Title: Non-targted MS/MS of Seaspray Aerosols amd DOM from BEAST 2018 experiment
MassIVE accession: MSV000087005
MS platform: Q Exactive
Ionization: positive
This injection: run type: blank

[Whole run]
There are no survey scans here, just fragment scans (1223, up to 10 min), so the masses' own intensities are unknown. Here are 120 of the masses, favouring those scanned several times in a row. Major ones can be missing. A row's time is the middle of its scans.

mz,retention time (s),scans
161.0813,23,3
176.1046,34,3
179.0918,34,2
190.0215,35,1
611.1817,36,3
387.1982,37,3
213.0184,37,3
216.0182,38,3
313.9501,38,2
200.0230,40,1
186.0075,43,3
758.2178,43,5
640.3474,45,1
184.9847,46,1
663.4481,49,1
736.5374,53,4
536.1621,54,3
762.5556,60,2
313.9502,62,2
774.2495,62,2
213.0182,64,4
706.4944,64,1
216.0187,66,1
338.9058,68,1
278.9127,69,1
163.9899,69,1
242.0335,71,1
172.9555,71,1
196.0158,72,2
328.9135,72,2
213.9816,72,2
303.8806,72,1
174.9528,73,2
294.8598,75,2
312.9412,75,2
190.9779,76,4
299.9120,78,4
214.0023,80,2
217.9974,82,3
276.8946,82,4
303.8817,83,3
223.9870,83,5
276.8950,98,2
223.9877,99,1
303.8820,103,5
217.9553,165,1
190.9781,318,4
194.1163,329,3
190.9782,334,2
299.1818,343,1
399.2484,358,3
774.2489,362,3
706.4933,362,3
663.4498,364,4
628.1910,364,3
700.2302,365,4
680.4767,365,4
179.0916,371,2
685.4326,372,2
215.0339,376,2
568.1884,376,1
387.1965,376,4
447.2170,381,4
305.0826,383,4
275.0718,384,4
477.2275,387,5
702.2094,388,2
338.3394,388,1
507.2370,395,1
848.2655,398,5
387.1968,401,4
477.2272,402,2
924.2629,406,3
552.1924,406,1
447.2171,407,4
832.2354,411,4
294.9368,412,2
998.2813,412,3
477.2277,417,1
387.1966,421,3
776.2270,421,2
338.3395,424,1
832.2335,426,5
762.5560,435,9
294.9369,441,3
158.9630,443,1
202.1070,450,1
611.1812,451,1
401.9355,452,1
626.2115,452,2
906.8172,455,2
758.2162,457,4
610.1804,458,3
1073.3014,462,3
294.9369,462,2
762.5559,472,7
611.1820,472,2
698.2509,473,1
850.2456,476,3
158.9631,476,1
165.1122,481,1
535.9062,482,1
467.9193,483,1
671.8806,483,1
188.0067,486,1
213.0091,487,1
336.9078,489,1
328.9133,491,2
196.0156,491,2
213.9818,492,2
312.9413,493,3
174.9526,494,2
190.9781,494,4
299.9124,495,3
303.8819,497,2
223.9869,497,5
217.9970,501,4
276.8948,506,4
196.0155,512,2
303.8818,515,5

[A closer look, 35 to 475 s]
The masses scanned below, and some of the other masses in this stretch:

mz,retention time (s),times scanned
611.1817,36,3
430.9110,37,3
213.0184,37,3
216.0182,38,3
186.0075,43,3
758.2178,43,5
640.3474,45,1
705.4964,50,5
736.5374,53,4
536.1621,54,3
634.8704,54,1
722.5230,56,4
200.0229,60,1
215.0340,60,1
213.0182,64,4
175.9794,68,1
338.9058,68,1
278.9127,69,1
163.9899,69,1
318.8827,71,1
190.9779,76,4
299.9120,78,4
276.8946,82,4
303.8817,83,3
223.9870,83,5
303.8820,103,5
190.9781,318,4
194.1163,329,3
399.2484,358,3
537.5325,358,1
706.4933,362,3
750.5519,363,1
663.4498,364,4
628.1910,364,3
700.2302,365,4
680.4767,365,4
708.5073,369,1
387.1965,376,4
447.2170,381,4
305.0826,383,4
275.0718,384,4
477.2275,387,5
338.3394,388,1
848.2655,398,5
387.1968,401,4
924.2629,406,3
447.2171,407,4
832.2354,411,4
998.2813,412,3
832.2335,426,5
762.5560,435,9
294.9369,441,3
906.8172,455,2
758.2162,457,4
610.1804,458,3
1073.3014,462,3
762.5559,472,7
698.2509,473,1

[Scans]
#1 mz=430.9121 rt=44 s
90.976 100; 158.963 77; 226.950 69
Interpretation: Likely salt cluster ion.

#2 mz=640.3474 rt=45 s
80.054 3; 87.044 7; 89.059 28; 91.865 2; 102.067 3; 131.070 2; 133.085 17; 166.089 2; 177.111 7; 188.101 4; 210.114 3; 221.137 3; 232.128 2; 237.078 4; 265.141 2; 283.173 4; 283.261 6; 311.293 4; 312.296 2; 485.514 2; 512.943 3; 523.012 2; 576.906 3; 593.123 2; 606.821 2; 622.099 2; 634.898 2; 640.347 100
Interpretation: Candidate ion formulas, none certain: C33H54NO9S+ 0.41. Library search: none.

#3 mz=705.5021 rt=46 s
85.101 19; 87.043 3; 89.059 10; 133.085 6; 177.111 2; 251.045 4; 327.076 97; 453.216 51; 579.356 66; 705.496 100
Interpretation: No formula scored well. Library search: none.

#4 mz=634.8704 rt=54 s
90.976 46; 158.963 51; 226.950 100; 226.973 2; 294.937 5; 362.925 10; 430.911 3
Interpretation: Likely inorganic or metal-containing ion.

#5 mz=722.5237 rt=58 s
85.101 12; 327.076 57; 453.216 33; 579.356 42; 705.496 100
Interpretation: Tentative composition C45H73NO4P+.
Possible structures for C45H69O4P [M+NH4]+ (probability): tris(4-nonylphenyl) phosphate, CCCCCCCCCc1ccc(OP(=O)(Oc2ccc(CCCCCCCCC)cc2)Oc2ccc(CCCCCCCCC)cc2)cc1 0.20; tris(2-nonylphenyl) phosphate, CCCCCCCCCc1ccccc1OP(=O)(Oc1ccccc1CCCCCCCCC)Oc1ccccc1CCCCCCCCC 0.05; (3-nonylphenyl) bis(4-nonylphenyl) phosphate, CCCCCCCCCc1ccc(OP(=O)(Oc2ccc(CCCCCCCCC)cc2)Oc2cccc(CCCCCCCCC)c2)cc1 0.03; CC(C)CCCCCCc1ccc(OP(=O)(Oc2ccc(CCCCCCC(C)C)cc2)Oc2ccc(CCCCCCC(C)C)cc2)cc1 (in silico) 0.03; other 0.69
Peak formulas, by exact mass: 705.496 C45H70O4P+ loss of NH3; 579.356 C36H52O4P+; 453.216 C27H34O4P+; 327.076 C18H16O4P+; 85.101 C6H13+

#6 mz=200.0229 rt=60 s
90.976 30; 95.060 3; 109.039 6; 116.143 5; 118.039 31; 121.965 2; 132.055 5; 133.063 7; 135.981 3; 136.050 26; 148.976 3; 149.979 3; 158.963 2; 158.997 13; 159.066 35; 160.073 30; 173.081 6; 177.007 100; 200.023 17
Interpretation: Reads as iron adduct ion (FeC6H12N2O2+).

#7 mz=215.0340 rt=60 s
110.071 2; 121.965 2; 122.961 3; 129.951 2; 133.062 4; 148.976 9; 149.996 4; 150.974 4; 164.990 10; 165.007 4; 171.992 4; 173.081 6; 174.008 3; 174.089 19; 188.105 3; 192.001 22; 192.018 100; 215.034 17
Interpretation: Reads as iron adduct ion (FeC6H13N3O2+).

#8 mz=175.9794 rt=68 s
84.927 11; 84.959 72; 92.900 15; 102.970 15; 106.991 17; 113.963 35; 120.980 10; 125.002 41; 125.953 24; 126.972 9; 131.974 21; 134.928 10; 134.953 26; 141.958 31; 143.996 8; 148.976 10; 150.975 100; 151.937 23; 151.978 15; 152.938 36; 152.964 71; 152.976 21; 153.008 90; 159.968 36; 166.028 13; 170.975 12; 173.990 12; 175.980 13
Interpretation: Likely inorganic or metal-containing ion.

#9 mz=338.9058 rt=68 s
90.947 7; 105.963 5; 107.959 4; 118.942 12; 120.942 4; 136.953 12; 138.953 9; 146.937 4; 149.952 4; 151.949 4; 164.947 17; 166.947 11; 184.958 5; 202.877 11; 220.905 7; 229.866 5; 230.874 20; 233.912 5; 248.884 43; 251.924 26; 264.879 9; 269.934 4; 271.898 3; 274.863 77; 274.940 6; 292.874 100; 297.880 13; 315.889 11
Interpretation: Likely inorganic or metal-containing ion.

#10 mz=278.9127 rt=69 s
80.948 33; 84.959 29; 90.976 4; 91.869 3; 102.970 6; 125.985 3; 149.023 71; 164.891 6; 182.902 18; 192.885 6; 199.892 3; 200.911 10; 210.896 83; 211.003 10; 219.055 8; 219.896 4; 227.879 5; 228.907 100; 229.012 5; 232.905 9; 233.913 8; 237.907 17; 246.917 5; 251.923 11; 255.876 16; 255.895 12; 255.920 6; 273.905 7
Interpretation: Likely inorganic or metal-containing ion.

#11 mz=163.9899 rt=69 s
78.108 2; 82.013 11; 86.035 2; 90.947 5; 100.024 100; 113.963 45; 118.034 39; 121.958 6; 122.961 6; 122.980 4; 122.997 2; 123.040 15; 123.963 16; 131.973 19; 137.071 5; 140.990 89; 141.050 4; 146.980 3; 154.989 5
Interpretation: Reads as iron adduct ion (FeC5H6N3+).

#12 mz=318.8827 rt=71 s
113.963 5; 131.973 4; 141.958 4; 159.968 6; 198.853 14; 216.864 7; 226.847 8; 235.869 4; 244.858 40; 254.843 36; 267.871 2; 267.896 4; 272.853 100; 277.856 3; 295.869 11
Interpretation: Likely inorganic or metal-containing ion.

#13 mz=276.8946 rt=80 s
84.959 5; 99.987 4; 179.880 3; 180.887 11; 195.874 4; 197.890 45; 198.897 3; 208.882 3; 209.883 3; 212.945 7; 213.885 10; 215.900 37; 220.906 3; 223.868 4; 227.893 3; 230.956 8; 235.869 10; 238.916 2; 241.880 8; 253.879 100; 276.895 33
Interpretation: Likely inorganic or metal-containing ion.

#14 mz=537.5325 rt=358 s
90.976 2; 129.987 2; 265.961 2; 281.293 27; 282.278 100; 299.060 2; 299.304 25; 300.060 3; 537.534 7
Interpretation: [M+H]+ of C34H68N2O2; a weak lead is N-[2-(hexadecanoylamino)ethyl]hexadecanamide, CCCCCCCCCCCCCCCC(=O)NCCNC(=O)CCCCCCCCCCCCCCC or something close to it. Likely class: Fatty Acyls.
Possible structures for C34H68N2O2 [M+H]+ (probability): N-[2-(hexadecanoylamino)ethyl]hexadecanamide, CCCCCCCCCCCCCCCC(=O)NCCNC(=O)CCCCCCCCCCCCCCC 0.42; 2-hexyl-N-[2-(2-hexyldecanoylamino)ethyl]decanamide, CCCCCCCCC(CCCCCC)C(=O)NCCNC(=O)C(CCCCCC)CCCCCCCC 0.04; other 0.54
Peak formulas, by exact mass: 537.534 precursor; 299.304 C18H39N2O+; 282.278 C18H36NO+; 281.293 C18H37N2+

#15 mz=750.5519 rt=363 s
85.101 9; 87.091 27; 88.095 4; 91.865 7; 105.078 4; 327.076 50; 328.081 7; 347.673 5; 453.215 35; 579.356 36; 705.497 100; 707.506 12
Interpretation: Neutral losses: C2H7N to 705.497. Candidate ion formulas, none certain: C49H72N3O3+ 0.17. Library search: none.

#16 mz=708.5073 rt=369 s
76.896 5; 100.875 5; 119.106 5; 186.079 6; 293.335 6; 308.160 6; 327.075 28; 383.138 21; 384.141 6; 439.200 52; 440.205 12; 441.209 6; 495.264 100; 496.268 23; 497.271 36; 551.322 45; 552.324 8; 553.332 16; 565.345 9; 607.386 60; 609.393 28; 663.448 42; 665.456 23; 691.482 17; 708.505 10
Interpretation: Neutral losses: NH3 to 691.482, C2H7N to 663.448. Candidate ion formulas, none certain: C46H66N3O3+ 0.18. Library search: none.

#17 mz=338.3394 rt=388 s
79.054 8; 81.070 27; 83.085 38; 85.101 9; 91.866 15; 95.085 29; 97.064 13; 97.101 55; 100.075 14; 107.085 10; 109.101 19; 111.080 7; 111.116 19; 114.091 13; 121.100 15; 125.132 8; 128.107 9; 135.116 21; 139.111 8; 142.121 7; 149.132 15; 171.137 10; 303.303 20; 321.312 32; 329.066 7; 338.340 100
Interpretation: Ion C22H44NO+, likely [M+H]+ of C22H43NO; structure open. Likely class: Fatty Acyls.
Peak formulas, by exact mass: 338.340 precursor; 303.303 C22H39+ loss of H2O + NH3; 149.132 C11H17+; 142.121 C8H16NO+; 139.111 C9H15O+; 135.116 C10H15+; 128.107 C7H14NO+; 125.132 C9H17+; 121.100 C9H13+; 114.091 C6H12NO+; 111.116 C8H15+; 111.080 C7H11O+; 109.101 C8H13+; 107.085 C8H11+; 100.075 C5H10NO+; 97.101 C7H13+; 97.064 C6H9O+; 95.085 C7H11+; 85.101 C6H13+; 83.085 C6H11+; 81.070 C6H9+; 79.054 C6H7+

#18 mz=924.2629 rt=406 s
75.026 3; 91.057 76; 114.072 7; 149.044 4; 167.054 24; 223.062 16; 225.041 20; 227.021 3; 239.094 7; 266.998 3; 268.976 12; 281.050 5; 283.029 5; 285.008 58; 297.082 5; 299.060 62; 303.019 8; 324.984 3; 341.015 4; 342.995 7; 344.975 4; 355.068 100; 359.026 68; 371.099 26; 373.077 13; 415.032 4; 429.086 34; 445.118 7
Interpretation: Likely siloxane background ion.

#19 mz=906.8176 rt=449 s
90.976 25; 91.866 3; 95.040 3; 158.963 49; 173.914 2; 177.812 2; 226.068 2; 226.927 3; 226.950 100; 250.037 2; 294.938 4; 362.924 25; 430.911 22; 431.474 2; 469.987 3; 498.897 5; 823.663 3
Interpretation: Reads as salt cluster ion (C13H13O26Na14+). A better scan would help confirm this.

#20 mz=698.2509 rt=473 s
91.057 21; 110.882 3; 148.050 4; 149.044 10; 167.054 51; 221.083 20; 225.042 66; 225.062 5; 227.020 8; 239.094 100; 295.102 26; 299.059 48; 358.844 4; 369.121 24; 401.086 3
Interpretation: Likely siloxane background ion.

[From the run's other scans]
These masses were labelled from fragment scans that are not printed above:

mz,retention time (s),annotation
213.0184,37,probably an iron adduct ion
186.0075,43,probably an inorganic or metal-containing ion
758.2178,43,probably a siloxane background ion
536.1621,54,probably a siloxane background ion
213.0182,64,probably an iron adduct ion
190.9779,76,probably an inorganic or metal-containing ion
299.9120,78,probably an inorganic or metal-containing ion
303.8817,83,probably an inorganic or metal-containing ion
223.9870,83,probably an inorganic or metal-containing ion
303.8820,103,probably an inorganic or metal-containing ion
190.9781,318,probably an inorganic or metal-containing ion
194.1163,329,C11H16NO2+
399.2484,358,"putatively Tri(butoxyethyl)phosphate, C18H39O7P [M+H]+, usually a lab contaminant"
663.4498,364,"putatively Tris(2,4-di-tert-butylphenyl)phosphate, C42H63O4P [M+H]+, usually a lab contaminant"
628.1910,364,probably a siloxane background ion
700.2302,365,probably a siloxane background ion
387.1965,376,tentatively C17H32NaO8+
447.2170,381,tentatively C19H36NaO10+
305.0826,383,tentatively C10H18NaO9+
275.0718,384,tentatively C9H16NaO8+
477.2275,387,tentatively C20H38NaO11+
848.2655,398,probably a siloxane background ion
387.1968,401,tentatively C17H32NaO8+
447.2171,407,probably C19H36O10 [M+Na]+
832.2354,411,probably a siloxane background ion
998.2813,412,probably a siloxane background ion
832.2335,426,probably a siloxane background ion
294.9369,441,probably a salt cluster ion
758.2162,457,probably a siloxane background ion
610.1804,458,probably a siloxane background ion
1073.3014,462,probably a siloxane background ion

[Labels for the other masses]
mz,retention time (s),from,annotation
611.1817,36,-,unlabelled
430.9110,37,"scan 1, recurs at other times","probably a salt cluster ion (perhaps background, or a peak's tail)"
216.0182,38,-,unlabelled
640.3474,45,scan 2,unlabelled
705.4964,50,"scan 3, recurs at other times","unlabelled (perhaps background, or a peak's tail)"
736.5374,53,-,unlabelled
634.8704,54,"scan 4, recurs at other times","probably an inorganic or metal-containing ion (perhaps background, or a peak's tail)"
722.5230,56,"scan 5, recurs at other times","tentatively C45H73NO4P+ (perhaps background, or a peak's tail)"
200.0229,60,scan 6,probably an iron adduct ion
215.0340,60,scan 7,probably an iron adduct ion
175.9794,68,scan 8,probably an inorganic or metal-containing ion
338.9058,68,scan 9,probably an inorganic or metal-containing ion
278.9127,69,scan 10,probably an inorganic or metal-containing ion
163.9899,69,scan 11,probably an iron adduct ion
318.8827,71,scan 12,probably an inorganic or metal-containing ion
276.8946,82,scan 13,probably an inorganic or metal-containing ion
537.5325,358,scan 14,"tentatively N-[2-(hexadecanoylamino)ethyl]hexadecanamide or an isomer, C34H68N2O2 [M+H]+, usually a lab contaminant"
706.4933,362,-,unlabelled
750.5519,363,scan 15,unlabelled
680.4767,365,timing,"probably [M+NH4]+ of the molecule that gives 663.4498 (putatively Tris(2,4-di-tert-butylphenyl)phosphate), usually a lab contaminant"
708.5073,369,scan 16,unlabelled
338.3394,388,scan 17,probably C22H43NO [M+H]+
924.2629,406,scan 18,probably a siloxane background ion
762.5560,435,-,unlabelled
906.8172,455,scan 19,probably a salt cluster ion
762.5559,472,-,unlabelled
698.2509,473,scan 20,probably a siloxane background ion

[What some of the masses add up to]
- At 364 s, 2 masses probably come from one molecule, putatively Tris(2,4-di-tert-butylphenyl)phosphate (C42H63O4P), usually a lab contaminant: 663.4498 [M+H]+ and 680.4767 [M+NH4]+.